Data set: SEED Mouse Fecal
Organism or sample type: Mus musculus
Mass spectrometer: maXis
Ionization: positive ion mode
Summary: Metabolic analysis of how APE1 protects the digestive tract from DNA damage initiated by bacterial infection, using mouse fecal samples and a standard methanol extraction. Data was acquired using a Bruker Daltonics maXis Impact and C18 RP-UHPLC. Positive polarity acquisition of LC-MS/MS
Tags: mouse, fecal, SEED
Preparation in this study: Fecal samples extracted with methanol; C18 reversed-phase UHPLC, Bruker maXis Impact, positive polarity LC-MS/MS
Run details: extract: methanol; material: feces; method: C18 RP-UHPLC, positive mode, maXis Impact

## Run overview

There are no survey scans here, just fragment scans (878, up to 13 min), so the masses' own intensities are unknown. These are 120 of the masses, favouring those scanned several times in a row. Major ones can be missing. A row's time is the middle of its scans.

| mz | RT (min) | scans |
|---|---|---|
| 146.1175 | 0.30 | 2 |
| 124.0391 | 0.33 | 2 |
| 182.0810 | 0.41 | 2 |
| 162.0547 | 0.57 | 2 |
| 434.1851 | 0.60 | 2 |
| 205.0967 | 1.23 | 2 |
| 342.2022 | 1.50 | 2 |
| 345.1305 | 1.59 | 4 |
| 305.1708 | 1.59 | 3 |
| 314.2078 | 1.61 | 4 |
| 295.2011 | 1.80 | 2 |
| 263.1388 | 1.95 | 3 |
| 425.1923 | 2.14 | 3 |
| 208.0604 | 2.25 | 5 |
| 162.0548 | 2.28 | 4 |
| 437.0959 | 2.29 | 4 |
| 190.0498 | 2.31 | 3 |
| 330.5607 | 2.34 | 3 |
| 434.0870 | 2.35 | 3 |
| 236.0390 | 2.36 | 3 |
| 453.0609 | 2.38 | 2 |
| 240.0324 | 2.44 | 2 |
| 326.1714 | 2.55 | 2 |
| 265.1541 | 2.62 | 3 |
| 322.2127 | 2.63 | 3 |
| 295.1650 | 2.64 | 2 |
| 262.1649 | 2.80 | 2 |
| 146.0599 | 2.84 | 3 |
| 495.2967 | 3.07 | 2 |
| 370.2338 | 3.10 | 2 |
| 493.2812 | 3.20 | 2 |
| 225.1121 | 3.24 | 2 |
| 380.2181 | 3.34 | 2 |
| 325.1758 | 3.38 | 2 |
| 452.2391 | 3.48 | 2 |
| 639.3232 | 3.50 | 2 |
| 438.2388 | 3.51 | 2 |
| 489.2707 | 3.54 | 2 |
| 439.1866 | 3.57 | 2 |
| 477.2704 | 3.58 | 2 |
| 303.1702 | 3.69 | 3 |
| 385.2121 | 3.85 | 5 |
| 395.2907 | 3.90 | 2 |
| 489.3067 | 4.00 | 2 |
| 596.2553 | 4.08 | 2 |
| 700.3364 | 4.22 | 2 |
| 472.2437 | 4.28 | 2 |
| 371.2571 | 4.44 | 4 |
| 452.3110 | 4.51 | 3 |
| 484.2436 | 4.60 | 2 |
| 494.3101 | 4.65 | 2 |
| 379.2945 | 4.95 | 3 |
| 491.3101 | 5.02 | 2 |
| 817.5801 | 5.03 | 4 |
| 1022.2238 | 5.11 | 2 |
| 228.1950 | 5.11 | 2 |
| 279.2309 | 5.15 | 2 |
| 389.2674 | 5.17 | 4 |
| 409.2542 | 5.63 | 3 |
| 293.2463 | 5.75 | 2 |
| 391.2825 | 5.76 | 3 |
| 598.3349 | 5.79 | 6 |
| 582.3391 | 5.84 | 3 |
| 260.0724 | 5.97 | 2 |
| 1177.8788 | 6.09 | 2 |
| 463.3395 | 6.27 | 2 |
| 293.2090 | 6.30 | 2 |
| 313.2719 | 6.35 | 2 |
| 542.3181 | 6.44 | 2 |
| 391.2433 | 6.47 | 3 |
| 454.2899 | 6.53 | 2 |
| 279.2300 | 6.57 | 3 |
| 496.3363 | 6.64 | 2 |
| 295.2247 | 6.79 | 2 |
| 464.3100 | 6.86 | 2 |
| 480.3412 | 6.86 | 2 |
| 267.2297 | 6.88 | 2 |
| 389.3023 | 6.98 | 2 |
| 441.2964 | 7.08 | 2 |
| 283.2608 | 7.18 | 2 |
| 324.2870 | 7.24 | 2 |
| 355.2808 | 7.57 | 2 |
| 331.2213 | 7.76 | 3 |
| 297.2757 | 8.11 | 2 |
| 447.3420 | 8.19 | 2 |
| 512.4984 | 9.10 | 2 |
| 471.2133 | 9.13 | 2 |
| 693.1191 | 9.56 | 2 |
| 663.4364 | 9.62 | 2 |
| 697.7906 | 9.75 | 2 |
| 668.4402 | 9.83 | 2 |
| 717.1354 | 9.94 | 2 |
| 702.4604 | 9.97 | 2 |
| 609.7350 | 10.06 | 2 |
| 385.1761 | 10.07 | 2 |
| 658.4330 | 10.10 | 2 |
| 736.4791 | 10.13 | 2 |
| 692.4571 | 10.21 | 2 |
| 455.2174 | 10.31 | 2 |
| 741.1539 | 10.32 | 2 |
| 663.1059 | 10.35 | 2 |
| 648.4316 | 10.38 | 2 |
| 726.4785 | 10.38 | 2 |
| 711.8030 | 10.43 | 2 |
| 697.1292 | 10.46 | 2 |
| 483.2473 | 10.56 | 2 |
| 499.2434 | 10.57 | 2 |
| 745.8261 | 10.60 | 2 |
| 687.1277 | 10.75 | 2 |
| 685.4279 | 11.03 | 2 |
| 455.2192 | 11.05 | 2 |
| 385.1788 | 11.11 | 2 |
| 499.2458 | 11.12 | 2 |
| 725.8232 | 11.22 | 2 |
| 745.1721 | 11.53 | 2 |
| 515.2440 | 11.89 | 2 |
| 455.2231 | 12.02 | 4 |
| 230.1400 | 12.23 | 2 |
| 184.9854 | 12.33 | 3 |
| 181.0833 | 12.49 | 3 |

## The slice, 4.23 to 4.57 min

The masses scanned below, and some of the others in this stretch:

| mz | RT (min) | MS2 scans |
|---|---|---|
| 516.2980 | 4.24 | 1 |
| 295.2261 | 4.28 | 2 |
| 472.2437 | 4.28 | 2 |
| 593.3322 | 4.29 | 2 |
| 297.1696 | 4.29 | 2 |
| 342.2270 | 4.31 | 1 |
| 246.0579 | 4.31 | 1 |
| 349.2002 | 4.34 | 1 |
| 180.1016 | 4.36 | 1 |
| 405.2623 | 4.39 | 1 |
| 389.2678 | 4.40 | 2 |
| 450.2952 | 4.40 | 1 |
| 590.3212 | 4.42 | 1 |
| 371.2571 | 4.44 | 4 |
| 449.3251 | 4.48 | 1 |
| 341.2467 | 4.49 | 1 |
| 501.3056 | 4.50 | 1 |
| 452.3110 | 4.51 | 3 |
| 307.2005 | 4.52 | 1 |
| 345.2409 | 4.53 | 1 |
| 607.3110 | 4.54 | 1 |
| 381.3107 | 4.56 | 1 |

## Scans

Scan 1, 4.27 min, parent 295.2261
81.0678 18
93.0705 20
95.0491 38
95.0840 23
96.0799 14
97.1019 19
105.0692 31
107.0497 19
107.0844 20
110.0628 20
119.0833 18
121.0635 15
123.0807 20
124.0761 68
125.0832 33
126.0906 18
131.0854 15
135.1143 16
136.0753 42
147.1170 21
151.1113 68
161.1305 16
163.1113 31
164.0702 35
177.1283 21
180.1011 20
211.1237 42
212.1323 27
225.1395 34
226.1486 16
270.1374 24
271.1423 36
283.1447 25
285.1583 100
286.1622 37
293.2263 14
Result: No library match. Formula: undetermined. By mass alone: 97.1019 C7H13+, 93.0705 C7H9+.

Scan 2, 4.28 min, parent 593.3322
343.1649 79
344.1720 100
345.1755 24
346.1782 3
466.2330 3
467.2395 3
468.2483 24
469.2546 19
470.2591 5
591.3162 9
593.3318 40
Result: Likely formula C33H44N4O6 ([M+H]+, ion C33H45N4O6+).
Peaks:
344.1720 = C22H22N3O+
469.2546 = C28H37O6+
593.3318 = C33H45N4O6+ precursor
Candidates for C33H44N4O6 [M+H]+, with the chance of each:
CCC1=C(C)C(=O)NC1CC1=NC(=Cc2[nH]c(CC3NC(=O)C(CC)C3C)c(C)c2CCC(=O)O)C(CCC(=O)O)=C1C (in silico): 0.12
CCC=C(C)C(Cc1[nH]c(C=C2N=C(CC3NC(=O)C(C)=C3CC)C(C)=C2CCC(=O)O)c(CCC(=O)O)c1C)NC=O: 0.04
something else: 0.84

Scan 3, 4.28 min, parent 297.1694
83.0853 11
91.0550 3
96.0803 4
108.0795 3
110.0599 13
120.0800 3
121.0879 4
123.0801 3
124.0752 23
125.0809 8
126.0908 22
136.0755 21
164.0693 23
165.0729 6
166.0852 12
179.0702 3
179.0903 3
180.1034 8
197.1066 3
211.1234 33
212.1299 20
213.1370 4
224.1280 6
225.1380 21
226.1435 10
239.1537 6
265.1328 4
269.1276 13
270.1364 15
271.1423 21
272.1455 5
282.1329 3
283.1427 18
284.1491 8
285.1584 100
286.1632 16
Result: Tentative composition C16H25O5+. A better scan would help confirm this. Some main peaks are unassigned, so the spectrum may be mixed.

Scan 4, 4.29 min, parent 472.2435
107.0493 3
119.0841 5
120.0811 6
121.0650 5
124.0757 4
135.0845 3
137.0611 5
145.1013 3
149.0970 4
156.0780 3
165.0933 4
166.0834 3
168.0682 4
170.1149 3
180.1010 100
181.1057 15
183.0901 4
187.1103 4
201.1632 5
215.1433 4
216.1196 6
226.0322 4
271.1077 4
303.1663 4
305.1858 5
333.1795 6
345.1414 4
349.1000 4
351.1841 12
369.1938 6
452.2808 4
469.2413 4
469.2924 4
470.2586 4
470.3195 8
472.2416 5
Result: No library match. Candidate ion formulas, none certain: C23H39NO7P+, score 0.14.

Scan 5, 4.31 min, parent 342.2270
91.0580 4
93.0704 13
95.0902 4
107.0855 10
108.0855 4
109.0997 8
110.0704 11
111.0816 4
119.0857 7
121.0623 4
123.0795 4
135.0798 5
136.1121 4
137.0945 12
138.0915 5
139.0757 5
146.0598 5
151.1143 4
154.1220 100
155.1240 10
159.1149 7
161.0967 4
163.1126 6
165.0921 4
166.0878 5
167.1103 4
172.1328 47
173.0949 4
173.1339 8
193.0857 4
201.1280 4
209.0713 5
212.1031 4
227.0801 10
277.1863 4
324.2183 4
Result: Tentative composition C18H32NO5+.
Peaks:
93.0704 = C7H9+
107.0855 = C8H11+
109.0997 = C8H13+
111.0816 = C7H11O+
119.0857 = C9H11+
135.0798 = C9H11O+
137.0945 = C9H13O+
138.0915 = C8H12NO+
139.0757 = C8H11O2+
146.0598 = C9H8NO+
154.1220 = C9H16NO+
159.1149 = C12H15+
163.1126 = C11H15O+
172.1328 = C9H18NO2+

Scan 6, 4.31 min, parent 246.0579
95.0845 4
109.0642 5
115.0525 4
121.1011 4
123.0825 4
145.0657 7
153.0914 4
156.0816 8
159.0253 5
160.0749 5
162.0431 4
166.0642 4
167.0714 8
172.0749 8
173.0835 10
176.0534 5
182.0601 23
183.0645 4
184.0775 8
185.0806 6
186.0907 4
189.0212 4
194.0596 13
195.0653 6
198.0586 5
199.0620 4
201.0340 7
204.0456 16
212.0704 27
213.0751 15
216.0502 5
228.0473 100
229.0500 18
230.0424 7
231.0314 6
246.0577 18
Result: Tentative composition C13H12NO2S+. A better scan would help confirm this.
Peaks:
109.0642 = C7H9O+
115.0525 = C9H7+
145.0657 = C10H9O+
156.0816 = C11H10N+
159.0253 = C10H7S+
160.0749 = C10H10NO+
166.0642 = C12H8N+
172.0749 = C11H10NO+
176.0534 = C10H10NS+
182.0601 = C12H8NO+
194.0596 = C13H8NO+
201.0340 = C12H9OS+
204.0456 = C11H10NOS+
212.0704 = C13H10NO2+
228.0473 = C13H10NOS+
246.0577 = C13H12NO2S+ precursor
Candidates for C13H11NO2S [M+H]+, with the chance of each:
2-(2-aminophenyl)sulfanylbenzoic acid, Nc1ccccc1Sc1ccccc1C(=O)O: 0.10
2-methyl-10H-phenothiazine 5,5-dioxide, Cc1ccc2c(c1)Nc1ccccc1S2(=O)=O: 0.03
O=C(O)c1cc2n(c1-c1ccccc1)CSC2: 0.03
something else: 0.84

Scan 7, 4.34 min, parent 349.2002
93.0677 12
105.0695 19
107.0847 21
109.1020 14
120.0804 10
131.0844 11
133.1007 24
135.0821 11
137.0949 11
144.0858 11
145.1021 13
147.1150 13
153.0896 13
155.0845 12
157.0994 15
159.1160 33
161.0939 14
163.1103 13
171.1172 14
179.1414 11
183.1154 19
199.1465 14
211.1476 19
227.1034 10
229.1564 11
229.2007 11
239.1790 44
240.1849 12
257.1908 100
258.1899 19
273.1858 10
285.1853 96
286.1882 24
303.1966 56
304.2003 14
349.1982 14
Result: [M+H]+ of C20H28O5. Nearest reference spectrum Gibberellin A14, C=C1CC23CC1CCC2C1(C)CCC(O)C(C)(C(=O)O)C1C3C(=O)O; the fit is partial, so an isomer is as likely.
Peaks:
93.0677 = C7H9+
105.0695 = C8H9+
107.0847 = C8H11+
131.0844 = C10H11+
133.1007 = C10H13+
145.1021 = C11H13+
147.1150 = C11H15+
155.0845 = C12H11+
157.0994 = C12H13+
159.1160 = C12H15+
171.1172 = C13H15+
183.1154 = C14H15+
199.1465 = C15H19+
211.1476 = C16H19+
239.1790 = C18H23+
257.1908 = C18H25O+
285.1853 = C19H25O2+
303.1966 = C19H27O3+
349.1982 = C20H29O5+ precursor

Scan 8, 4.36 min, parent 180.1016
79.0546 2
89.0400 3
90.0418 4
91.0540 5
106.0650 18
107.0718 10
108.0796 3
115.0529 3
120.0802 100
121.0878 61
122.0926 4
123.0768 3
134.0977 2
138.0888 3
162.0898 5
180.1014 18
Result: Likely formula C10H13NO2 ([M+H]+, ion C10H14NO2+). Likely class: Pyridines and derivatives.
Peaks:
91.0540 = C7H7+
106.0650 = C7H8N+
120.0802 = C8H10N+
162.0898 = C10H12NO+
180.1014 = C10H14NO2+ precursor

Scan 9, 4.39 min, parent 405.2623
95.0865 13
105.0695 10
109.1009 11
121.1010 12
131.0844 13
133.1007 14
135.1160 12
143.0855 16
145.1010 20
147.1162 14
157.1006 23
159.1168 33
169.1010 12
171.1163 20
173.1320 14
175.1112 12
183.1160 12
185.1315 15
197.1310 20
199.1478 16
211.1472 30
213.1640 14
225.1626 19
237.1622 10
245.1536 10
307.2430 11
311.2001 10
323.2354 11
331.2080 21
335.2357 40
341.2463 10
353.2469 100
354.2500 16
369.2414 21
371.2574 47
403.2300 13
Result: The ion is C24H37O5+. A better scan would help confirm this.
Peaks:
95.0865 = C7H11+
105.0695 = C8H9+
109.1009 = C8H13+
121.1010 = C9H13+
131.0844 = C10H11+
133.1007 = C10H13+
135.1160 = C10H15+
143.0855 = C11H11+
145.1010 = C11H13+
147.1162 = C11H15+
157.1006 = C12H13+
159.1168 = C12H15+
169.1010 = C13H13+
171.1163 = C13H15+
173.1320 = C13H17+
175.1112 = C12H15O+
183.1160 = C14H15+
185.1315 = C14H17+
197.1310 = C15H17+
199.1478 = C15H19+
211.1472 = C16H19+
213.1640 = C16H21+
225.1626 = C17H21+
245.1536 = C16H21O2+
311.2001 = C21H27O2+
323.2354 = C23H31O+
341.2463 = C23H33O2+
369.2414 = C24H33O3+
Candidates, with the chance of each:
7beta-hydroxy-3,12-dioxo-5beta-cholan-24-oate, CC(CCC(=O)O)C1CCC2C3C(O)CC4CC(=O)CCC4(C)C3CC(=O)C12C as [M+H]+: 0.11
CC(CCC(=O)O)C1CCC2C3C(=O)C(O)C4CC(O)CCC4(C)C3CC(O)C12C as [M+H-H2O]+: 0.04
CC(CCC(=O)O)C1CCC2C3C(O)CC4CC(O)CCC4(C)C3C(=O)C(O)C12C as [M+H-H2O]+: 0.04
something else: 0.81

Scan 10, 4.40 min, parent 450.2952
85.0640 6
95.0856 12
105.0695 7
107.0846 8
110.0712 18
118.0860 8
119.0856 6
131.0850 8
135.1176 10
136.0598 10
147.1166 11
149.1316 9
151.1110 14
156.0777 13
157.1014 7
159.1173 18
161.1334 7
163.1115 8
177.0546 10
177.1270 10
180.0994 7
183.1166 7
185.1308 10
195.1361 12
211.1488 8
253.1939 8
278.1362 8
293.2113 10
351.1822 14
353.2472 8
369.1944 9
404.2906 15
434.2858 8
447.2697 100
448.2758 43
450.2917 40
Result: Tentative composition C24H40N3O5+. A better scan would help confirm this.

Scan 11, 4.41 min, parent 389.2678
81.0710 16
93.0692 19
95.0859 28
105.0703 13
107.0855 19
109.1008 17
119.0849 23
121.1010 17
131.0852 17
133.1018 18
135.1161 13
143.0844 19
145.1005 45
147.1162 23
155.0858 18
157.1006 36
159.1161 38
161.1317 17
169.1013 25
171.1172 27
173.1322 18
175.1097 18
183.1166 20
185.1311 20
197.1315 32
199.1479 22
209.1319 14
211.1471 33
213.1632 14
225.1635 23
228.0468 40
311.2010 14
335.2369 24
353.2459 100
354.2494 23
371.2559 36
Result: Likely formula C24H40O6 ([M+H-2H2O]+, ion C24H37O4+). Likely class: Steroids and steroid derivatives.
Peaks:
81.0710 = C6H9+
93.0692 = C7H9+
95.0859 = C7H11+
105.0703 = C8H9+
107.0855 = C8H11+
109.1008 = C8H13+
119.0849 = C9H11+
121.1010 = C9H13+
131.0852 = C10H11+
133.1018 = C10H13+
135.1161 = C10H15+
143.0844 = C11H11+
145.1005 = C11H13+
147.1162 = C11H15+
155.0858 = C12H11+
157.1006 = C12H13+
159.1161 = C12H15+
161.1317 = C12H17+
169.1013 = C13H13+
171.1172 = C13H15+
173.1322 = C13H17+
175.1097 = C12H15O+
183.1166 = C14H15+
185.1311 = C14H17+
197.1315 = C15H17+
199.1479 = C15H19+
209.1319 = C16H17+
211.1471 = C16H19+
213.1632 = C16H21+
225.1635 = C17H21+
311.2010 = C21H27O2+
335.2369 = C24H31O+
353.2459 = C24H33O2+
371.2559 = C24H35O3+
Candidates, with the chance of each:
3beta,7alpha,12alpha-Trihydroxychol-5-en-24-oic Acid, CC(CCC(=O)O)C1CCC2C3C(O)C=C4CC(O)CCC4(C)C3CC(O)C12C as [M+H-H2O]+: 0.11
CC(CCC(=O)O)C1CCC2C3C(O)C(O)C4CC(O)CCC4(C)C3CC(O)C12C as [M+H-2H2O]+: 0.05
CC(CCC(=O)O)C1CCC2C3C(=O)C(O)C4CC(O)CCC4(C)C3CCC12C as [M+H-H2O]+: 0.04
something else: 0.80

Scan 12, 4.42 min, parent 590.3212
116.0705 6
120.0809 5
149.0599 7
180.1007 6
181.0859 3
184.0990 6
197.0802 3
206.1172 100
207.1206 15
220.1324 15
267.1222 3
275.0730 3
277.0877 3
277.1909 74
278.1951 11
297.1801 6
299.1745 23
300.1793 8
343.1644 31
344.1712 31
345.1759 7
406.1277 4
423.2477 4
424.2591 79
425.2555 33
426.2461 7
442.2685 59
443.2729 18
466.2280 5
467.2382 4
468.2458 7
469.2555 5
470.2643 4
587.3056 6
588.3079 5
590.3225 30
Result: Tentative composition C34H44N3O6+.
Peaks:
116.0705 = C5H10NO2+
120.0809 = C8H10N+
149.0599 = C9H9O2+
180.1007 = C10H14NO2+
206.1172 = C12H16NO2+
220.1324 = C13H18NO2+
425.2555 = C29H33N2O+
466.2280 = C26H32N3O5+
467.2382 = C28H35O6+
469.2555 = C28H37O6+
590.3225 = C34H44N3O6+ precursor
Candidates for C34H43N3O6 [M+H]+, with the chance of each:
O=C(CCc1ccc(O)cc1)NCCCCN(CCCNC(=O)CCc1ccc(O)cc1)C(=O)CCc1ccc(O)cc1 (in silico): 0.14
something else: 0.86

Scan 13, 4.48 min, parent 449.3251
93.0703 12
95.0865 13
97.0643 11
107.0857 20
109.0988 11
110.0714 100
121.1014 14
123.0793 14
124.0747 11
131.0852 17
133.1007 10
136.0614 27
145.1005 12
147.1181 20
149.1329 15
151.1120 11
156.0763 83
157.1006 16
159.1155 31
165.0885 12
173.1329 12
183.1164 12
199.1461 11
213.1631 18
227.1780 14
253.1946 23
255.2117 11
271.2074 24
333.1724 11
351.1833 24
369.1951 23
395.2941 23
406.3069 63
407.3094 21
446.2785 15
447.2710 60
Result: The ion is C27H45O5+. A better scan would help confirm this.
Peaks:
93.0703 = C7H9+
95.0865 = C7H11+
97.0643 = C6H9O+
107.0857 = C8H11+
109.0988 = C8H13+
121.1014 = C9H13+
123.0793 = C8H11O+
131.0852 = C10H11+
133.1007 = C10H13+
145.1005 = C11H13+
149.1329 = C11H17+
151.1120 = C10H15O+
157.1006 = C12H13+
159.1155 = C12H15+
165.0885 = C10H13O2+
173.1329 = C13H17+
183.1164 = C14H15+
199.1461 = C15H19+
213.1631 = C16H21+
227.1780 = C17H23+
255.2117 = C19H27+
271.2074 = C19H27O+
395.2941 = C27H39O2+

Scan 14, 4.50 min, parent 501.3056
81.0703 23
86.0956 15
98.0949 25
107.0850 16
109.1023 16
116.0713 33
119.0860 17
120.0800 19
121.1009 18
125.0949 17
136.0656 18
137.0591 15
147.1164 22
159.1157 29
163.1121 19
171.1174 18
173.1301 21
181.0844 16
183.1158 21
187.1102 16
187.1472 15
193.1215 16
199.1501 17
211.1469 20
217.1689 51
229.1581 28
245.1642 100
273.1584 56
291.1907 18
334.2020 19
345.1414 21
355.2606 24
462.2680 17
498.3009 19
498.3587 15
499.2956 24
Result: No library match. Formula: undetermined. By mass alone: 116.0713 C5H10NO2+, 109.1023 C8H13+, 98.0949 C6H12N+, 86.0956 C5H12N+, 81.0703 C6H9+.

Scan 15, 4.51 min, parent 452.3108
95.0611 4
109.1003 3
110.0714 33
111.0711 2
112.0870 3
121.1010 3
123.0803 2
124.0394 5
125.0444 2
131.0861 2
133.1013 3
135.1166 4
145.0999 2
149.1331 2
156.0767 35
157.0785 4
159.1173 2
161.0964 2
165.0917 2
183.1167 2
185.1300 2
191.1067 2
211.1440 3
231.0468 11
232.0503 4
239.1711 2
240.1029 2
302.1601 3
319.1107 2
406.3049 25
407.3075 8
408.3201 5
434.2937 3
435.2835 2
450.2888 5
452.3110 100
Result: Likely formula C24H41N3O5 ([M+H]+, ion C24H42N3O5+). Likely class: Carboxylic acids and derivatives.
Peaks:
95.0611 = C5H7N2+
109.1003 = C8H13+
110.0714 = C5H8N3+
112.0870 = C5H10N3+
121.1010 = C9H13+
123.0803 = C8H11O+
124.0394 = C6H6NO2+
131.0861 = C10H11+
133.1013 = C10H13+
135.1166 = C10H15+
145.0999 = C11H13+
149.1331 = C11H17+
156.0767 = C6H10N3O2+
159.1173 = C12H15+
161.0964 = C11H13O+
165.0917 = C10H13O2+
183.1167 = C14H15+
185.1300 = C14H17+
191.1067 = C12H15O2+
211.1440 = C11H19N2O2+
240.1029 = C15H14NO2+
406.3049 = C23H40N3O3+
408.3201 = C23H42N3O3+
435.2835 = C24H39N2O5+
452.3110 = C24H42N3O5+ precursor
Candidates for C24H41N3O5 [M+H]+, with the chance of each:
O=C(O)CCCCCCCCCCCCCCCCC(=O)NC(Cc1cnc[nH]1)C(=O)O (in silico): 0.12
O=C(CCCCCCCC1OC1CCCCCCCCO)NC(Cc1cnc[nH]1)C(=O)O (in silico): 0.04
something else: 0.84

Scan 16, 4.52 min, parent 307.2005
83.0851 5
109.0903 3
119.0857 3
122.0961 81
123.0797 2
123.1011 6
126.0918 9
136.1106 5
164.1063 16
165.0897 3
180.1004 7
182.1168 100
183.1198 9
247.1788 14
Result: Tentative composition C17H27N2O3+.
Peaks:
83.0851 = C6H11+
122.0961 = C8H12N+
126.0918 = C7H12NO+
136.1106 = C9H14N+
164.1063 = C10H14NO+
180.1004 = C10H14NO2+
182.1168 = C10H16NO2+
247.1788 = C15H23N2O+

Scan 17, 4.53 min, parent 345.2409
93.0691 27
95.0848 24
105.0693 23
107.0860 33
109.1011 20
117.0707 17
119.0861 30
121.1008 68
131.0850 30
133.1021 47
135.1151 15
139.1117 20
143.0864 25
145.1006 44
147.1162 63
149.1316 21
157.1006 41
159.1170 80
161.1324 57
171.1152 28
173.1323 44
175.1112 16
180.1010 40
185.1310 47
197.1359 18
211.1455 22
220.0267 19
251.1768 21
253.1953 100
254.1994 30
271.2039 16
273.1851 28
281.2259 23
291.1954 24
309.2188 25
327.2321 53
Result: The ion is C22H33O3+.
Peaks:
93.0691 = C7H9+
95.0848 = C7H11+
105.0693 = C8H9+
107.0860 = C8H11+
109.1011 = C8H13+
117.0707 = C9H9+
119.0861 = C9H11+
121.1008 = C9H13+
131.0850 = C10H11+
133.1021 = C10H13+
135.1151 = C10H15+
139.1117 = C9H15O+
143.0864 = C11H11+
145.1006 = C11H13+
147.1162 = C11H15+
149.1316 = C11H17+
157.1006 = C12H13+
159.1170 = C12H15+
161.1324 = C12H17+
171.1152 = C13H15+
173.1323 = C13H17+
175.1112 = C12H15O+
185.1310 = C14H17+
211.1455 = C16H19+
251.1768 = C19H23+
253.1953 = C19H25+
271.2039 = C19H27O+
273.1851 = C18H25O2+
281.2259 = C21H29+
291.1954 = C18H27O3+
309.2188 = C22H29O+
327.2321 = C22H31O2+
Candidates, with the chance of each:
Dinorhyocholic acid, CC(C(=O)O)C1CCC2C3C(O)C(O)C4CC(O)CCC4(C)C3CCC12C as [M+H-2H2O]+: 0.17
CC1C(=O)OC2CC3C4CCC5CC6OC6CC5(C)C4CCC3(C)C21 as [M+H]+: 0.09
CC1C(=O)OC2CC3C4CCC5CC(O)C(O)CC5(C)C4CCC3(C)C21 as [M+H-H2O]+: 0.07
CC(C(=O)O)C1CCC2C3CC(=O)C45CC4CCC5(C)C3CCC12C as [M+H]+: 0.04
CC1C(=O)OC2CC3C4CCC5CC(=O)CCC5(C)C4CCC3(C)C21 as [M+H]+: 0.04
something else: 0.59

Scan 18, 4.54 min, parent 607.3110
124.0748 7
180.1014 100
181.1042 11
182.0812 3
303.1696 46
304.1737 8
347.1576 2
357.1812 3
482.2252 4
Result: Likely formula C33H42N4O7 ([M+H]+, ion C33H43N4O7+). Likely class: Tetrapyrroles and derivatives.
Peaks:
124.0748 = C7H10NO+
180.1014 = C10H14NO2+

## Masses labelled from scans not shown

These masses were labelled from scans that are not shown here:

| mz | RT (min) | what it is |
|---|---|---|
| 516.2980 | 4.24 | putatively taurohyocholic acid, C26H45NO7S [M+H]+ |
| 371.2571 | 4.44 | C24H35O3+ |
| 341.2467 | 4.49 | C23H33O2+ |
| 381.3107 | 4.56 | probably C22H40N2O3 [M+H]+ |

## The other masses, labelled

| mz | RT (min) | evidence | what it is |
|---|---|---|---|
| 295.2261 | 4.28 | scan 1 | unknown |
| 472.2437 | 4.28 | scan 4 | unknown |
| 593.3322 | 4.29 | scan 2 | probably C33H44N4O6 [M+H]+ |
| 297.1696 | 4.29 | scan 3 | tentatively C16H25O5+ (the spectrum may be mixed) |
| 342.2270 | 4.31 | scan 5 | tentatively C18H32NO5+ |
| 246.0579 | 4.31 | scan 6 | tentatively C13H12NO2S+ |
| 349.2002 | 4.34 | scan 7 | tentatively Gibberellin A14 or an isomer, C20H28O5 [M+H]+ |
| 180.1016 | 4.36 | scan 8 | probably C10H13NO2 [M+H]+ |
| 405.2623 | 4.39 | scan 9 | probably C24H37O5+ |
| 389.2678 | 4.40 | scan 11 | probably C24H40O6 [M+H-2H2O]+ |
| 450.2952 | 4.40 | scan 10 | tentatively C24H40N3O5+ |
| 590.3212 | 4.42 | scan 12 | tentatively C34H44N3O6+ |
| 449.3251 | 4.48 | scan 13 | probably C27H45O5+ |
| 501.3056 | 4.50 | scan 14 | unknown |
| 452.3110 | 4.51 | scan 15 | probably C24H41N3O5 [M+H]+ |
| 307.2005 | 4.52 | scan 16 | tentatively C17H27N2O3+ |
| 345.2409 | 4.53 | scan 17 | C22H33O3+ |
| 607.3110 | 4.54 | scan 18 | probably C33H42N4O7 [M+H]+ |